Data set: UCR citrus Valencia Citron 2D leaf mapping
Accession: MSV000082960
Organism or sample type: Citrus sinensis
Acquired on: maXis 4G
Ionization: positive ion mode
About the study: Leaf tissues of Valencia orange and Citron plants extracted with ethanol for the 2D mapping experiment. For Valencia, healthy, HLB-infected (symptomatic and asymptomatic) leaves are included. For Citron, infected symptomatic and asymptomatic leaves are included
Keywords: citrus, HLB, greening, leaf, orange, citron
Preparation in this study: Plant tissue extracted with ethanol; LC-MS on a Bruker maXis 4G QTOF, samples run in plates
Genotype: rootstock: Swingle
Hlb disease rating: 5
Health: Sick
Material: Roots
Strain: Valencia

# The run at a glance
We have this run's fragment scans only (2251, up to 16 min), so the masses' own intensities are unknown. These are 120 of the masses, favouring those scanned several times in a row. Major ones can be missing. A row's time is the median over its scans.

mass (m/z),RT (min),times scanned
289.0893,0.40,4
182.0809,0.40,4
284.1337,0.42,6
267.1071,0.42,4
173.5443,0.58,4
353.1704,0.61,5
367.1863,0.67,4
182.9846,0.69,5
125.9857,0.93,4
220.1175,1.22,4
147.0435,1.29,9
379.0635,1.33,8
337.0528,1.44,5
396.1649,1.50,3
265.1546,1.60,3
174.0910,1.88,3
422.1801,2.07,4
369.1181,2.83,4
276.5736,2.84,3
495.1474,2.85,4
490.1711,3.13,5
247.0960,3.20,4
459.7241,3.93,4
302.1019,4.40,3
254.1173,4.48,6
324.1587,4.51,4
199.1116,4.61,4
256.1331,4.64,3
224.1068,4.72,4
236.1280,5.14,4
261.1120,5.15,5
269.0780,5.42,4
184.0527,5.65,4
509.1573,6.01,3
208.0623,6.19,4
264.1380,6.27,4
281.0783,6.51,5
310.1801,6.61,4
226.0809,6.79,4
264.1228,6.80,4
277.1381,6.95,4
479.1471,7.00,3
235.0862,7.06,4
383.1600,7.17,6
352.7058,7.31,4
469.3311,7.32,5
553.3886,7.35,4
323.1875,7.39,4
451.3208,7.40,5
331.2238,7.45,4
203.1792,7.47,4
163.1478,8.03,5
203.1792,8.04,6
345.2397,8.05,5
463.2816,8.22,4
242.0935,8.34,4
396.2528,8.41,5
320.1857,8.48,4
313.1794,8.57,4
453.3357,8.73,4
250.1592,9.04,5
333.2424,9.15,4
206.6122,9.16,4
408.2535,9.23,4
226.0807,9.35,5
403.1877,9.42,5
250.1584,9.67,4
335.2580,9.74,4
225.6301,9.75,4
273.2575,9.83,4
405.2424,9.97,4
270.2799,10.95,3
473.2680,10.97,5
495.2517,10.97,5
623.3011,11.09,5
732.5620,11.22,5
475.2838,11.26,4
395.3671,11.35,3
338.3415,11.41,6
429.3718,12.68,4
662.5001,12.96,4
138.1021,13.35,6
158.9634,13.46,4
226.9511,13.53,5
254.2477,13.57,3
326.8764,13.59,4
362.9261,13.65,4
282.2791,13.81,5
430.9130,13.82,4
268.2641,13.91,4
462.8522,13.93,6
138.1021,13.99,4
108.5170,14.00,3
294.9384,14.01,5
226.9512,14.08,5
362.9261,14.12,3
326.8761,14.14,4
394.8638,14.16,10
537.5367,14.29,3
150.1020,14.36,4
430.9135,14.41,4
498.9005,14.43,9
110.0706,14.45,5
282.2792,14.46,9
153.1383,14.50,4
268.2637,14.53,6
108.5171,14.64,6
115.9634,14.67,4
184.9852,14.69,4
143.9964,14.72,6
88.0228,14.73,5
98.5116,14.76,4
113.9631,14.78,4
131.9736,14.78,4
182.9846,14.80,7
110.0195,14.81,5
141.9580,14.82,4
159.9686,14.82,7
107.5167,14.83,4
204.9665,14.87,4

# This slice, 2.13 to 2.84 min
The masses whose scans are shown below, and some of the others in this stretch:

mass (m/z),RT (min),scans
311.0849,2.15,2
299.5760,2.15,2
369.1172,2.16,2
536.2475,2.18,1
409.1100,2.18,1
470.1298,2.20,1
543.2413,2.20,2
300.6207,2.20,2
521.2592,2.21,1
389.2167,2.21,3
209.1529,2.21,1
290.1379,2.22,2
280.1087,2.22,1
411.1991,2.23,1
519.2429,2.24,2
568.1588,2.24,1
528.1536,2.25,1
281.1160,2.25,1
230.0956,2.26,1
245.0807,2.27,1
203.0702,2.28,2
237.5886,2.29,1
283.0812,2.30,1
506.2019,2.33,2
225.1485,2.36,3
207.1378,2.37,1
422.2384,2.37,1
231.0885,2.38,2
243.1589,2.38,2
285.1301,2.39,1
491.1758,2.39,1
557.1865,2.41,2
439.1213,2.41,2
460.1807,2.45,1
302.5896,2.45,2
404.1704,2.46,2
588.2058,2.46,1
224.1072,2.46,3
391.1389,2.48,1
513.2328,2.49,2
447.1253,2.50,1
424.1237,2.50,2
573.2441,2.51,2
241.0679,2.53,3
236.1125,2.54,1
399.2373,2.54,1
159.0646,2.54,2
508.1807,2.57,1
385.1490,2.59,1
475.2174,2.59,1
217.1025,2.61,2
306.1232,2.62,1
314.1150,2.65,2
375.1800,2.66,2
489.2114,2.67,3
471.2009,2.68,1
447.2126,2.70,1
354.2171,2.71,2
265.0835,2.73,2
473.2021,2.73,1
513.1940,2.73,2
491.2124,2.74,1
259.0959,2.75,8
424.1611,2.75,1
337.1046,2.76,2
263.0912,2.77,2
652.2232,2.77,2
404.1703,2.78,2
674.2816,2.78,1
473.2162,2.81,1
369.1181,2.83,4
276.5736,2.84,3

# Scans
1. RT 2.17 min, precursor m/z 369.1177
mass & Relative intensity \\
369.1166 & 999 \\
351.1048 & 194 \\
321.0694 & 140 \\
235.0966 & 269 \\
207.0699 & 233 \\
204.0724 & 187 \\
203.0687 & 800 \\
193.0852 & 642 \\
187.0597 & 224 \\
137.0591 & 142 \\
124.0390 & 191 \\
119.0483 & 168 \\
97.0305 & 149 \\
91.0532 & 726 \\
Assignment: Ion formula probably C17H21O9+. Confidence 0.57.
Candidates for C17H20O9 [M+H]+, with the chance of each:
  CC(=O)OCC1OC(OC(=O)C=Cc2cccc(O)c2)C(O)C(O)C1O (13%)
  other (87%)
Peak assignments:
  369.1166 = C17H21O9+ (precursor)
  351.1048 = C17H19O8+ (H2O lost)
  235.0966 = C13H15O4+
  203.0687 = C12H11O3+
  193.0852 = C11H13O3+
  187.0597 = C8H11O5+
  137.0591 = C8H9O2+
  119.0483 = C8H7O+
  91.0532 = C7H7+

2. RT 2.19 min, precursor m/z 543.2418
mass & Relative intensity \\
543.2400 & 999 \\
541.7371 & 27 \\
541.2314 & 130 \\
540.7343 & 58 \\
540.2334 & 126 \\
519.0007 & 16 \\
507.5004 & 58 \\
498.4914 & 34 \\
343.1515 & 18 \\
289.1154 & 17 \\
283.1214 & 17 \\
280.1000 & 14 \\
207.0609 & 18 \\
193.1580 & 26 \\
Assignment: Ion formula probably C24H40NaO12+. A better scan would help confirm this.

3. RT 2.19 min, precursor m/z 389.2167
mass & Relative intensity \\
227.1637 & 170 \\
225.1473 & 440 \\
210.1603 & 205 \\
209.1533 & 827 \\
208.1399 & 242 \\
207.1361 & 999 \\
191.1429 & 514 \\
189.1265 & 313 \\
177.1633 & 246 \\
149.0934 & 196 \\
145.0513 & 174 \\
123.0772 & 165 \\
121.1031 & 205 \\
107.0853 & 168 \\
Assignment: Ion formula probably C19H33O8+. Confidence 0.83.
Candidates for C19H32O8 [M+H]+, with the chance of each:
  CC(=O)CCC1=C(C)C(OC2OC(CO)C(O)C(O)C2O)C(O)CC1(C)C (8%)
  5a,6a-Epoxy-7E-megastigmene-3a,9e-diol 3-glucoside, CC(O)C=CC12OC1(C)CC(OC1OC(CO)C(O)C(O)C1O)CC2(C)C (3%)
  9,13-Dihydroxy-4-megastigmen-3-one 9-glucoside, CC(CCC1C(CO)=CC(=O)CC1(C)C)OC1OC(CO)C(O)C(O)C1O (3%)
  other (86%)
Peak assignments:
  227.1637 = C13H23O3+
  225.1473 = C13H21O3+
  209.1533 = C13H21O2+
  207.1361 = C13H19O2+
  191.1429 = C13H19O+
  189.1265 = C13H17O+
  177.1633 = C13H21+
  107.0853 = C8H11+

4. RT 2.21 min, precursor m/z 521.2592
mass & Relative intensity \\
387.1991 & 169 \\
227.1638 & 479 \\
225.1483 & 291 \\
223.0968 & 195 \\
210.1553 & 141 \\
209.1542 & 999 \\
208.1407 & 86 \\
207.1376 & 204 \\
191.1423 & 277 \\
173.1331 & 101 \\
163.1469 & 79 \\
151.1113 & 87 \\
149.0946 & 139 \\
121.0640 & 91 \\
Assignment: C24H41O12+; most likely C24H40O12 as [M+H]+. No structure assigned. Confidence 0.94. Class: Fatty Acyls.
Peak assignments:
  387.1991 = C19H31O8+
  227.1638 = C13H23O3+
  225.1483 = C13H21O3+
  223.0968 = C12H15O4+
  209.1542 = C13H21O2+
  207.1376 = C13H19O2+
  191.1423 = C13H19O+
  173.1331 = C13H17+
  163.1469 = C12H19+
  151.1113 = C10H15O+
  149.0946 = C10H13O+
  121.0640 = C8H9O+

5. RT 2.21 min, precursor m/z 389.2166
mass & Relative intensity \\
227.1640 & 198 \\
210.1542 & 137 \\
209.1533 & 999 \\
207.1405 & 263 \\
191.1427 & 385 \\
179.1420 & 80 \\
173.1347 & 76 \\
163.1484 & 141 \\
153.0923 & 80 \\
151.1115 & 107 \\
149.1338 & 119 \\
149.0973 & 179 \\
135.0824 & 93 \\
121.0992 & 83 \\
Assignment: C19H33O8+; most likely C19H32O8 as [M+H]+. No structure assigned. Confidence 0.95.
Peak assignments:
  227.1640 = C13H23O3+
  209.1533 = C13H21O2+
  191.1427 = C13H19O+
  179.1420 = C12H19O+
  163.1484 = C12H19+
  151.1115 = C10H15O+
  121.0992 = C9H13+

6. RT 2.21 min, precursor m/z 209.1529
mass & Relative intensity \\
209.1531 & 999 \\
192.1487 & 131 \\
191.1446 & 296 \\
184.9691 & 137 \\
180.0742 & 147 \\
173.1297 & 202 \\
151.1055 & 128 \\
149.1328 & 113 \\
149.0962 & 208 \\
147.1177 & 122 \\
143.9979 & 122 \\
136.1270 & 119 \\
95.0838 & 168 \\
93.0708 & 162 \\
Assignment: Ion formula probably C13H21O2+.

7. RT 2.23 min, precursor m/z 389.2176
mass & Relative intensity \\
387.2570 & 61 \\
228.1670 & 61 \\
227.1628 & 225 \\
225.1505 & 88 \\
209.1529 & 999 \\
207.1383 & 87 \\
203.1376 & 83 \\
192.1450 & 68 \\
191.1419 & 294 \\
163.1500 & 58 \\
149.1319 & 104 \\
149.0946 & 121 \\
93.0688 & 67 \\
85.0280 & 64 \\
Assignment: C19H33O8+; most likely C19H32O8 as [M+H]+. No structure assigned. Confidence 0.82.
Candidates for C19H32O8 [M+H]+, with the chance of each:
  icariside B5, CC1=CC(=O)CC(C)(C)C1(O)CCC(C)OC1OC(CO)C(O)C(O)C1O (12%)
  Dihydroroseoside, CC(C=CC1(O)C(C)CC(=O)CC1(C)C)OC1OC(CO)C(O)C(O)C1O (3%)
  other (85%)
Peak assignments:
  227.1628 = C13H23O3+
  209.1529 = C13H21O2+
  207.1383 = C13H19O2+
  191.1419 = C13H19O+
  149.1319 = C11H17+
  149.0946 = C10H13O+
  93.0688 = C7H9+
  85.0280 = C4H5O2+

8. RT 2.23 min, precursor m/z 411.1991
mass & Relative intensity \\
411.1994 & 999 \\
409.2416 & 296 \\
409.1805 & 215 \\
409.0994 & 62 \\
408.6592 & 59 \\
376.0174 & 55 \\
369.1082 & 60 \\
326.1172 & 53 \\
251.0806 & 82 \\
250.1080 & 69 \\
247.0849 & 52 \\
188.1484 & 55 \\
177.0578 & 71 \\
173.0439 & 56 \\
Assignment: Appears at about the same time as scan 5, and together they fit one molecule, C19H32O8, as [M+H]+ there and [M+Na]+ here. The ion is then C19H32NaO8+.

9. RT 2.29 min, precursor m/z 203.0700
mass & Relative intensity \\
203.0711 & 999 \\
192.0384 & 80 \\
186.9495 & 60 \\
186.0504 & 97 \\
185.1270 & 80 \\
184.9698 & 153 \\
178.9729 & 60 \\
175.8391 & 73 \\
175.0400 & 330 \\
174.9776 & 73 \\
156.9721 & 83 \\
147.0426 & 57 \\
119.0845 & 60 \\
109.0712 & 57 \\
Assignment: Composition C12H11O3+; not identified further. A better scan would help confirm this.

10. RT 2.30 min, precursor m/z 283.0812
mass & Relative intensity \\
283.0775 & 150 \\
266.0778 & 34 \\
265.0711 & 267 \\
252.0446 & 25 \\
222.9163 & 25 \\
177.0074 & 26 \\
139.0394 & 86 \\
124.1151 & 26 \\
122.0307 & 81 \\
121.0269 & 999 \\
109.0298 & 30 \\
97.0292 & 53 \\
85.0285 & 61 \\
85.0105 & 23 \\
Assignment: Composition C13H15O7+; not identified further. Confidence 1.00.
Peak assignments:
  283.0775 = C13H15O7+ (precursor)
  265.0711 = C13H13O6+ (H2O lost)
  139.0394 = C7H7O3+
  121.0269 = C7H5O2+
  97.0292 = C5H5O2+
  85.0285 = C4H5O2+

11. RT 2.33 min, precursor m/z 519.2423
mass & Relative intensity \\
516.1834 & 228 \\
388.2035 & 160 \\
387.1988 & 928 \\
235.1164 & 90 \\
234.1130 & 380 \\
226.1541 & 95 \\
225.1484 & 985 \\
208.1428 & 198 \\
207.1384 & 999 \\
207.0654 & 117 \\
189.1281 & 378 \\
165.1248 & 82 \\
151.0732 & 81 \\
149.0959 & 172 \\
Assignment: C24H39O12+; most likely C24H38O12 as [M+H]+. No structure assigned. Confidence 0.90.
Peak assignments:
  387.1988 = C19H31O8+
  225.1484 = C13H21O3+
  207.1384 = C13H19O2+
  207.0654 = C11H11O4+
  189.1281 = C13H17O+
  151.0732 = C9H11O2+
  149.0959 = C10H13O+

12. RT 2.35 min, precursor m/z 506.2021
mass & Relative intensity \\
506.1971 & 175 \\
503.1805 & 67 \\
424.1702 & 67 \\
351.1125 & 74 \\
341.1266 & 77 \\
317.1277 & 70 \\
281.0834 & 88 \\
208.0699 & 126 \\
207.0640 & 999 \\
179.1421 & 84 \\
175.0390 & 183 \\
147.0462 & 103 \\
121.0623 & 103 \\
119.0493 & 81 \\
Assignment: Ion formula probably C25H32NO10+. A better scan would help confirm this. Confidence 0.81.
Peak assignments:
  506.1971 = C25H32NO10+ (precursor)
  281.0834 = C10H17O9+
  207.0640 = C11H11O4+
  179.1421 = C12H19O+
  175.0390 = C10H7O3+
  119.0493 = C8H7O+

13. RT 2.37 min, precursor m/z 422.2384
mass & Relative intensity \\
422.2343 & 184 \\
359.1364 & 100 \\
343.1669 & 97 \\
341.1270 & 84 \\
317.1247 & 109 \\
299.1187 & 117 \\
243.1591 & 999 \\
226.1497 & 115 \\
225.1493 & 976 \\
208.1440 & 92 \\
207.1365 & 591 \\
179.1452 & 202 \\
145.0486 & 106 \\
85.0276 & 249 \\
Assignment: C19H36NO9+; most likely C19H32O9 as [M+NH4]+. No structure assigned. Confidence 0.94.
Peak assignments:
  422.2343 = C19H36NO9+ (precursor)
  243.1591 = C13H23O4+
  225.1493 = C13H21O3+
  207.1365 = C13H19O2+
  145.0486 = C6H9O4+
  85.0276 = C4H5O2+

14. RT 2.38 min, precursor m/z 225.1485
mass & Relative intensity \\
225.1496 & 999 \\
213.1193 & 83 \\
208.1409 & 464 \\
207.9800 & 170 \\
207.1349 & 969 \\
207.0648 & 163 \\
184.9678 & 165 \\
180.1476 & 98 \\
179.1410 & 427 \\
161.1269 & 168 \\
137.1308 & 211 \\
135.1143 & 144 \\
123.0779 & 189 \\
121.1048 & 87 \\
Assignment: Composition C13H21O3+; not identified further. A better scan would help confirm this.

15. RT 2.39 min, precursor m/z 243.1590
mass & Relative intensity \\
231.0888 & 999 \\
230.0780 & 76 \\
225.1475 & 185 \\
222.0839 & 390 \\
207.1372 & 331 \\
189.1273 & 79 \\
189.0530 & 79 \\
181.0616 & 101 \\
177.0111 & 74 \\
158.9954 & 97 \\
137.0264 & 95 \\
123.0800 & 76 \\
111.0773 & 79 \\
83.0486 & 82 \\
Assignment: Ion formula probably C13H23O4+. Some main peaks are unassigned, so the spectrum may be mixed.

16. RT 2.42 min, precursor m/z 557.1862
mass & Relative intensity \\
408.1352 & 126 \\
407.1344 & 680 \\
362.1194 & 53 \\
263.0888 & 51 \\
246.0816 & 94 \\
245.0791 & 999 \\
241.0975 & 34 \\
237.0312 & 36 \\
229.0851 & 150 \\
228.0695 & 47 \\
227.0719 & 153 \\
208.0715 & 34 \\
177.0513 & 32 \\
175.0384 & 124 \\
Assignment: C25H33O14+; most likely C25H32O14 as [M+H]+. No structure assigned. Confidence 0.96. Class: Coumarins and derivatives.
Candidates for C25H32O14 [M+H]+, with the chance of each:
  CC1(C)Oc2ccc3ccc(=O)oc3c2C(OC2OCC(O)C(O)C2O)C1OC1OC(CO)C(O)C(O)C1O (in silico) (9%)
  CC1(C)Oc2ccc3ccc(=O)oc3c2C(O)C1OC1OC(COC2OCC(O)(CO)C2O)C(O)C(O)C1O (7%)
  CC(C)(OC1OC(COC2OCC(O)(CO)C2O)C(O)C(O)C1O)C1Oc2ccc3ccc(=O)oc3c2C1O (5%)
  other (79%)
Peak assignments:
  263.0888 = C14H15O5+
  245.0791 = C14H13O4+
  229.0851 = C14H13O3+
  175.0384 = C10H7O3+

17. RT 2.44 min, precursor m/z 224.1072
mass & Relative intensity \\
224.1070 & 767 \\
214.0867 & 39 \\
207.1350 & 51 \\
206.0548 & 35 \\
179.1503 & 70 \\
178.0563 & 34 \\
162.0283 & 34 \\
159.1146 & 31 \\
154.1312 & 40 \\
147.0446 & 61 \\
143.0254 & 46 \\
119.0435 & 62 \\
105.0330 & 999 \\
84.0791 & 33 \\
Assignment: Composition C15H14NO+; not identified further. A better scan would help confirm this. Confidence 0.98.
Peak assignments:
  224.1070 = C15H14NO+ (precursor)
  105.0330 = C7H5O+

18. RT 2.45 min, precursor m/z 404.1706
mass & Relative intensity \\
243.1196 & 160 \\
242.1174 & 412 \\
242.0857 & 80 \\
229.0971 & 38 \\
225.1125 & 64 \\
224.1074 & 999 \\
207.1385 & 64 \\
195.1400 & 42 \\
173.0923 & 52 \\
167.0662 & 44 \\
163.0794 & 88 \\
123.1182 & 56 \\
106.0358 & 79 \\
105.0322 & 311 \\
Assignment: [M+H]+ of C21H25NO7; a weak lead is O=C(NCC(OC1OC(CO)C(O)C(O)C1O)c1ccccc1)c1ccccc1 or something close to it. Confidence 0.65.
Peak assignments:
  242.1174 = C15H16NO2+
  224.1074 = C15H14NO+
  207.1385 = C13H19O2+
  105.0322 = C7H5O+

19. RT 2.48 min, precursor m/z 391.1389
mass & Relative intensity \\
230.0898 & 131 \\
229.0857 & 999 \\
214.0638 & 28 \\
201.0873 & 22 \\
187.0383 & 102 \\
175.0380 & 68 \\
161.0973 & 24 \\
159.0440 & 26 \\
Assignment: Composition C20H23O8+; not identified further. Confidence 0.99. Class: Coumarins and derivatives.
Peak assignments:
  229.0857 = C14H13O3+
  187.0383 = C11H7O3+
  175.0380 = C10H7O3+

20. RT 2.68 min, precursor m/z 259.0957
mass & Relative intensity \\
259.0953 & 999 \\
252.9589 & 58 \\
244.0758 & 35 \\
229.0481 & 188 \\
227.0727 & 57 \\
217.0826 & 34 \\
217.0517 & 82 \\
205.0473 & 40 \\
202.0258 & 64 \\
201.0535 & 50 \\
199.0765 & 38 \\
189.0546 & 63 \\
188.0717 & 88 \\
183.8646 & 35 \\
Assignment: Ion formula probably C15H15O4+.

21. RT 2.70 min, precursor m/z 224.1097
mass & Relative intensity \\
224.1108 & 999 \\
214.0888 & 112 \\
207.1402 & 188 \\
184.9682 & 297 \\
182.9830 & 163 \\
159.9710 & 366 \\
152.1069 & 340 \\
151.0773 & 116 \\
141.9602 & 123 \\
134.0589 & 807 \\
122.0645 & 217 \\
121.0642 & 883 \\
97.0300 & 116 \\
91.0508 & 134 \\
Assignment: Composition C12H18NOS+; not identified further. A better scan would help confirm this.

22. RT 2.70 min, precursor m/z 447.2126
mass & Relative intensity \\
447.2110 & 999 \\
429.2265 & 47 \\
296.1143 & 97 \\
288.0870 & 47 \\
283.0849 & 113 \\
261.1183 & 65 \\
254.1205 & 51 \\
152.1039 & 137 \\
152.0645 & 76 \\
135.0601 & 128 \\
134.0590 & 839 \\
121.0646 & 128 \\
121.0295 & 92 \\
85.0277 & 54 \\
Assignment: C23H31N2O7+; most likely C23H30N2O7 as [M+H]+. No structure assigned. A better scan would help confirm this. Confidence 0.92.
Candidates for C23H30N2O7 [M+H]+, with the chance of each:
  CNCCc1ccc(OC2OC(COC(=O)c3ccccc3NC)C(O)C(O)C2O)cc1 (in silico) (16%)
  other (84%)
Peak assignments:
  447.2110 = C23H31N2O7+ (precursor)
  288.0870 = C15H14NO5+
  254.1205 = C9H20NO7+
  134.0590 = C8H8NO+
  121.0646 = C8H9O+
  85.0277 = C4H5O2+

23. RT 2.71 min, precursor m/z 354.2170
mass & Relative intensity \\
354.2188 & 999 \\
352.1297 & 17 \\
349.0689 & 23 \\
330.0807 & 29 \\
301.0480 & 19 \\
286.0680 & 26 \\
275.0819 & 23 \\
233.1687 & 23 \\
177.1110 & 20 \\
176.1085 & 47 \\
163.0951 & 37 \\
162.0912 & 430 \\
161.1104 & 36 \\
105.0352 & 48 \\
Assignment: C21H28N3O2+; most likely C21H27N3O2 as [M+H]+. No structure assigned. Confidence 0.84.
Candidates for C21H27N3O2 [M+H]+, with the chance of each:
  N-[4-(3-benzamidopropylamino)butyl]benzamide, O=C(NCCCCNCCCNC(=O)c1ccccc1)c1ccccc1 (38%)
  N-[4-[3-aminopropyl(benzoyl)amino]butyl]benzamide, NCCCN(CCCCNC(=O)c1ccccc1)C(=O)c1ccccc1 (10%)
  N-[3-[3-benzamidopropyl(methyl)amino]propyl]benzamide, CN(CCCNC(=O)c1ccccc1)CCCNC(=O)c1ccccc1 (4%)
  other (48%)
Peak assignments:
  354.2188 = C21H28N3O2+ (precursor)
  162.0912 = C10H12NO+

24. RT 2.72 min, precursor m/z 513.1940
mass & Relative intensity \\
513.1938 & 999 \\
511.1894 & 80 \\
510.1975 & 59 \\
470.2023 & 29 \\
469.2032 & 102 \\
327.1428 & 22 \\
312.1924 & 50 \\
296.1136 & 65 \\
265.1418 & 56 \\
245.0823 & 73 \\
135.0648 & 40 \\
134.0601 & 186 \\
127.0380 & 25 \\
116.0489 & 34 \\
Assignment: Ion formula probably C22H34NaO12+. This ion alone may not settle the call.

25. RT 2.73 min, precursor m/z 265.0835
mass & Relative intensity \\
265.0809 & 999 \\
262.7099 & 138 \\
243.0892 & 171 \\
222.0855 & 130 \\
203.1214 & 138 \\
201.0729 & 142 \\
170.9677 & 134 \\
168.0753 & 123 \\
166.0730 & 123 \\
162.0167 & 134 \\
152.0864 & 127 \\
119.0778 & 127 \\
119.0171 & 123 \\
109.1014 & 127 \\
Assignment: Composition C15H14NaO3+; not identified further. This ion alone may not settle the call. Some main peaks are unassigned, so the spectrum may be mixed.

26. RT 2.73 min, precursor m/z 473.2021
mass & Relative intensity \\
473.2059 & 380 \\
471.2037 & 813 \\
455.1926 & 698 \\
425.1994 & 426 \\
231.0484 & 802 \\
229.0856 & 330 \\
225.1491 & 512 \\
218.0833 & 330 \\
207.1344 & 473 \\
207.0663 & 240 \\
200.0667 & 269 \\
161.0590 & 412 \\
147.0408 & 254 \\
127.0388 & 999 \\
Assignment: Ion formula probably C22H33O11+.

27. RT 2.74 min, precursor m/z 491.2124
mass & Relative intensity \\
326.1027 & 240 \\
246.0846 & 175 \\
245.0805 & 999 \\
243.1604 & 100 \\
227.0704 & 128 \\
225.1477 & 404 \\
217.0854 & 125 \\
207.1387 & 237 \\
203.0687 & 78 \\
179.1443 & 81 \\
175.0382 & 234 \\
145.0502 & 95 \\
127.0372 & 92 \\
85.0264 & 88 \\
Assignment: Ion formula probably C22H35O12+. Confidence 0.52.
Peak assignments:
  245.0805 = C14H13O4+
  227.0704 = C14H11O3+
  225.1477 = C13H21O3+
  217.0854 = C13H13O3+
  207.1387 = C13H19O2+
  203.0687 = C12H11O3+
  175.0382 = C10H7O3+
  145.0502 = C6H9O4+
  127.0372 = C6H7O3+

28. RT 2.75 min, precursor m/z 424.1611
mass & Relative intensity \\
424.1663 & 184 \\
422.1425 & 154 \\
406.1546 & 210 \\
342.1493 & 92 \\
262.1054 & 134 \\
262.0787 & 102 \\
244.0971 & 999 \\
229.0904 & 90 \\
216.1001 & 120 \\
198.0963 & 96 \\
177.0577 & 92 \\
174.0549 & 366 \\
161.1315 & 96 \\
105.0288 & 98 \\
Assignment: Ion formula probably C20H26NO9+. A better scan would help confirm this. Confidence 0.80.
Peak assignments:
  262.1054 = C14H16NO4+
  244.0971 = C14H14NO3+
  229.0904 = C7H17O8+
  216.1001 = C13H14NO2+
  198.0963 = C6H16NO6+
  174.0549 = C10H8NO2+
  161.1315 = C12H17+

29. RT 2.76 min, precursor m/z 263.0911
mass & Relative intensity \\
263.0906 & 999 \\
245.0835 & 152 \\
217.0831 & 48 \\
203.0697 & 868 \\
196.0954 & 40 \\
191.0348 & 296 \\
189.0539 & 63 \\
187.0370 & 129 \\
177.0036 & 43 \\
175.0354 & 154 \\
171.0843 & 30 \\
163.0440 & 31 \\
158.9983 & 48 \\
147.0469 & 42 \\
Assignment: Composition C14H15O5+; not identified further. A better scan would help confirm this. Confidence 0.97.
Candidates for C14H14O5 [M+H]+, with the chance of each:
  Khellactone, CC1(C)Oc2ccc3ccc(=O)oc3c2C(O)C1O (23%)
  CC1(C)Oc2ccc3c(=O)ccoc3c2C(O)C1O (8%)
  Rutaretin, CC(C)(O)C1Cc2cc3ccc(=O)oc3c(O)c2O1 (6%)
  CC1(C)Oc2cc3oc(=O)ccc3cc2C(O)C1O (6%)
  other (57%)
Peak assignments:
  263.0906 = C14H15O5+ (precursor)
  217.0831 = C13H13O3+ (CH2O2 lost)
  203.0697 = C12H11O3+ (C2H4O2 lost)
  189.0539 = C11H9O3+ (C3H6O2 lost)
  187.0370 = C11H7O3+ (C3H8O2 lost)

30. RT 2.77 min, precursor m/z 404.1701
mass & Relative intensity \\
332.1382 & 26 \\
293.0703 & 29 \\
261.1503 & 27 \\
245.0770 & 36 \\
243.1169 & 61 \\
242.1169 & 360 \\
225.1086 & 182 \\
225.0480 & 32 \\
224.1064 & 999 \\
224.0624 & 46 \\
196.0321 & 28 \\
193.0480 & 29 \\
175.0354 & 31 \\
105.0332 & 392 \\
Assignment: [M+H]+ of C21H25NO7; a weak lead is O=C(NCC(OC1OC(CO)C(O)C(O)C1O)c1ccccc1)c1ccccc1 or something close to it. Confidence 0.67.
Peak assignments:
  243.1169 = C19H15+
  242.1169 = C15H16NO2+
  224.1064 = C15H14NO+
  105.0332 = C7H5O+

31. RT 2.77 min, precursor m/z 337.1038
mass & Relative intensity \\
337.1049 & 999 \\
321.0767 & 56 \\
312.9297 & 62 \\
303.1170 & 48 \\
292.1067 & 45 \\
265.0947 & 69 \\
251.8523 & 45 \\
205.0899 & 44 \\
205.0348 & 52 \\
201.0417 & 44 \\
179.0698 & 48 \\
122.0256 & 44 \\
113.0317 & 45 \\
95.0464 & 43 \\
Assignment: Ion formula probably C18H18NaO5+. A better scan would help confirm this.

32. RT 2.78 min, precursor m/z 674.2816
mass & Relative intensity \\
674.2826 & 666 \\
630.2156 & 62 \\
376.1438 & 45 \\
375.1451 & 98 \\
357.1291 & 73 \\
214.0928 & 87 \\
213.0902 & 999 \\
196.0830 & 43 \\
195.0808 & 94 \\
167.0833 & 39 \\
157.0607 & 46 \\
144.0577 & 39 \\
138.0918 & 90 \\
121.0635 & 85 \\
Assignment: Ion formula probably C34H44NO13+. Confidence 0.69.
Peak assignments:
  674.2826 = C34H44NO13+ (precursor)
  630.2156 = C31H36NO13+ (C3H8 lost)
  376.1438 = C12H26NO12+
  357.1291 = C20H21O6+
  213.0902 = C14H13O2+
  195.0808 = C14H11O+
  138.0918 = C8H12NO+
  121.0635 = C8H9O+

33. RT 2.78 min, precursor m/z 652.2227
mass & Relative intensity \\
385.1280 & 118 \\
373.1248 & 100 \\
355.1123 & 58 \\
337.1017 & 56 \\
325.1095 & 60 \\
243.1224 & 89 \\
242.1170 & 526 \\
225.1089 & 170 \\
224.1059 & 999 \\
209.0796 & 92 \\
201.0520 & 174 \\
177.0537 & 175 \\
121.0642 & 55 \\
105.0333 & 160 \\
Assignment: Candidate ion formulas, none certain: C30H38NO15+ 0.41. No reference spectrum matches.

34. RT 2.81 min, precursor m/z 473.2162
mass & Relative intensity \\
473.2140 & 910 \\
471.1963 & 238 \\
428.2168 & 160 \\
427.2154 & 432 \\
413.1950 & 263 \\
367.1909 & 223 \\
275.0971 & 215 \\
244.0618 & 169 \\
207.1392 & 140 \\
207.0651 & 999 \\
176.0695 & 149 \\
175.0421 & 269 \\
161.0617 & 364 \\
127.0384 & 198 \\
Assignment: Ion formula probably C26H33O8+. A better scan would help confirm this.

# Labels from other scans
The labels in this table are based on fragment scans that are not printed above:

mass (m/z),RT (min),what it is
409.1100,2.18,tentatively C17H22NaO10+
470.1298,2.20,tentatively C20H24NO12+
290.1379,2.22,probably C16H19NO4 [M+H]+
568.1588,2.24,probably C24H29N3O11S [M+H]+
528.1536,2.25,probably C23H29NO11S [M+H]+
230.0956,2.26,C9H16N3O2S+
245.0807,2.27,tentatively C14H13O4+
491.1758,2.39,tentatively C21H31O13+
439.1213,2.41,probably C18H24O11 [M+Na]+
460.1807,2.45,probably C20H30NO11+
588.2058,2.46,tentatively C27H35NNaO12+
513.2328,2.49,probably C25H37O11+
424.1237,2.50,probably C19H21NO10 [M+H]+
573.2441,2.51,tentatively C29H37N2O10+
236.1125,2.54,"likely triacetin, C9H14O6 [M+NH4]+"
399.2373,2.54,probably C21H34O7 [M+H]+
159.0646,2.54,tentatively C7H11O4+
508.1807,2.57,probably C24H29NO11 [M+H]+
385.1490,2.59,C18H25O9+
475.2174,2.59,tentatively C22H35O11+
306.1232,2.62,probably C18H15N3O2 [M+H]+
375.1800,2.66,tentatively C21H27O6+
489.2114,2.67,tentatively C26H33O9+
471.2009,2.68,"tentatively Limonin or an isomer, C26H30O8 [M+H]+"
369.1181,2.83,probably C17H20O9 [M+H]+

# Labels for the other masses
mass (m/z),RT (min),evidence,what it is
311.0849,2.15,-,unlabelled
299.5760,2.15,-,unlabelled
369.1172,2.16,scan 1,tentatively C17H21O9+
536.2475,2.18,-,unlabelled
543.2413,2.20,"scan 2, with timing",probably [M+Na]+ of the molecule that gives 521.2592 (C24H40O12)
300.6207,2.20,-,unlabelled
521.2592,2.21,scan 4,probably C24H40O12 [M+H]+
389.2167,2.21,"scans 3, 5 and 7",probably C19H32O8 [M+H]+
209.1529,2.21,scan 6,tentatively C13H21O2+
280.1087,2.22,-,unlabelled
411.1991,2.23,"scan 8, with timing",probably [M+Na]+ of the molecule that gives 389.2167 (C19H32O8)
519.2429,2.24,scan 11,probably C24H38O12 [M+H]+
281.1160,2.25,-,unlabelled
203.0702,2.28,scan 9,probably C12H11O3+
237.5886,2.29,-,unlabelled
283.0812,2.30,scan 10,C13H15O7+
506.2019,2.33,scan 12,tentatively C25H32NO10+
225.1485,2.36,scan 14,probably C13H21O3+
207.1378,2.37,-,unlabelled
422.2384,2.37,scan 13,probably C19H32O9 [M+NH4]+
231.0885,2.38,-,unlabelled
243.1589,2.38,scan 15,tentatively C13H23O4+ (the spectrum may be mixed)
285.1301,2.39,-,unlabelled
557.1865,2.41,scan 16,probably C25H32O14 [M+H]+
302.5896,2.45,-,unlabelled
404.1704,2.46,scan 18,"tentatively O=C(NCC(OC1OC(CO)C(O)C(O)C1O)c1ccccc1)c1ccccc1 or an isomer, C21H25NO7 [M+H]+"
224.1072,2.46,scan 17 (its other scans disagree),probably C15H14NO+
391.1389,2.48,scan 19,C20H23O8+
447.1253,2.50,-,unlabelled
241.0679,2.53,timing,probably [M+Na]+ of the molecule that gives 236.1125 (likely triacetin)
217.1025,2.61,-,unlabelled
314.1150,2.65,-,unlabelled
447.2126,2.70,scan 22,probably C23H30N2O7 [M+H]+
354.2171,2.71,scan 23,probably C21H27N3O2 [M+H]+
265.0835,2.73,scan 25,probably C15H14NaO3+ (the spectrum may be mixed)
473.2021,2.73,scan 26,tentatively C22H33O11+
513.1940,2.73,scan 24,tentatively C22H34NaO12+
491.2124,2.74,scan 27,tentatively C22H35O12+
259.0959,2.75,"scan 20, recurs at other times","tentatively C15H15O4+ (perhaps background, or a peak's tail)"
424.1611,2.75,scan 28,tentatively C20H26NO9+
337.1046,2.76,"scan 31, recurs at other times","tentatively C18H18NaO5+ (perhaps background, or a peak's tail)"
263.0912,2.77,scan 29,probably C14H15O5+
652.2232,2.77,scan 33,unlabelled
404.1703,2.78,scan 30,"tentatively O=C(NCC(OC1OC(CO)C(O)C(O)C1O)c1ccccc1)c1ccccc1 or an isomer, C21H25NO7 [M+H]+"
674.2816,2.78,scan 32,tentatively C34H44NO13+
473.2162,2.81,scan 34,tentatively C26H33O8+
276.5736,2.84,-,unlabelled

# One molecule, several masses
- At 2.21 min, 2 masses probably come from one molecule, C24H40O12: 521.2592 [M+H]+ and 543.2413 [M+Na]+.
- At 2.21 min, 2 masses probably come from one molecule, C19H32O8: 389.2167 [M+H]+ and 411.1991 [M+Na]+.
- At 2.54 min, 2 masses probably come from one molecule, likely triacetin (C9H14O6): 236.1125 [M+NH4]+ and 241.0679 [M+Na]+.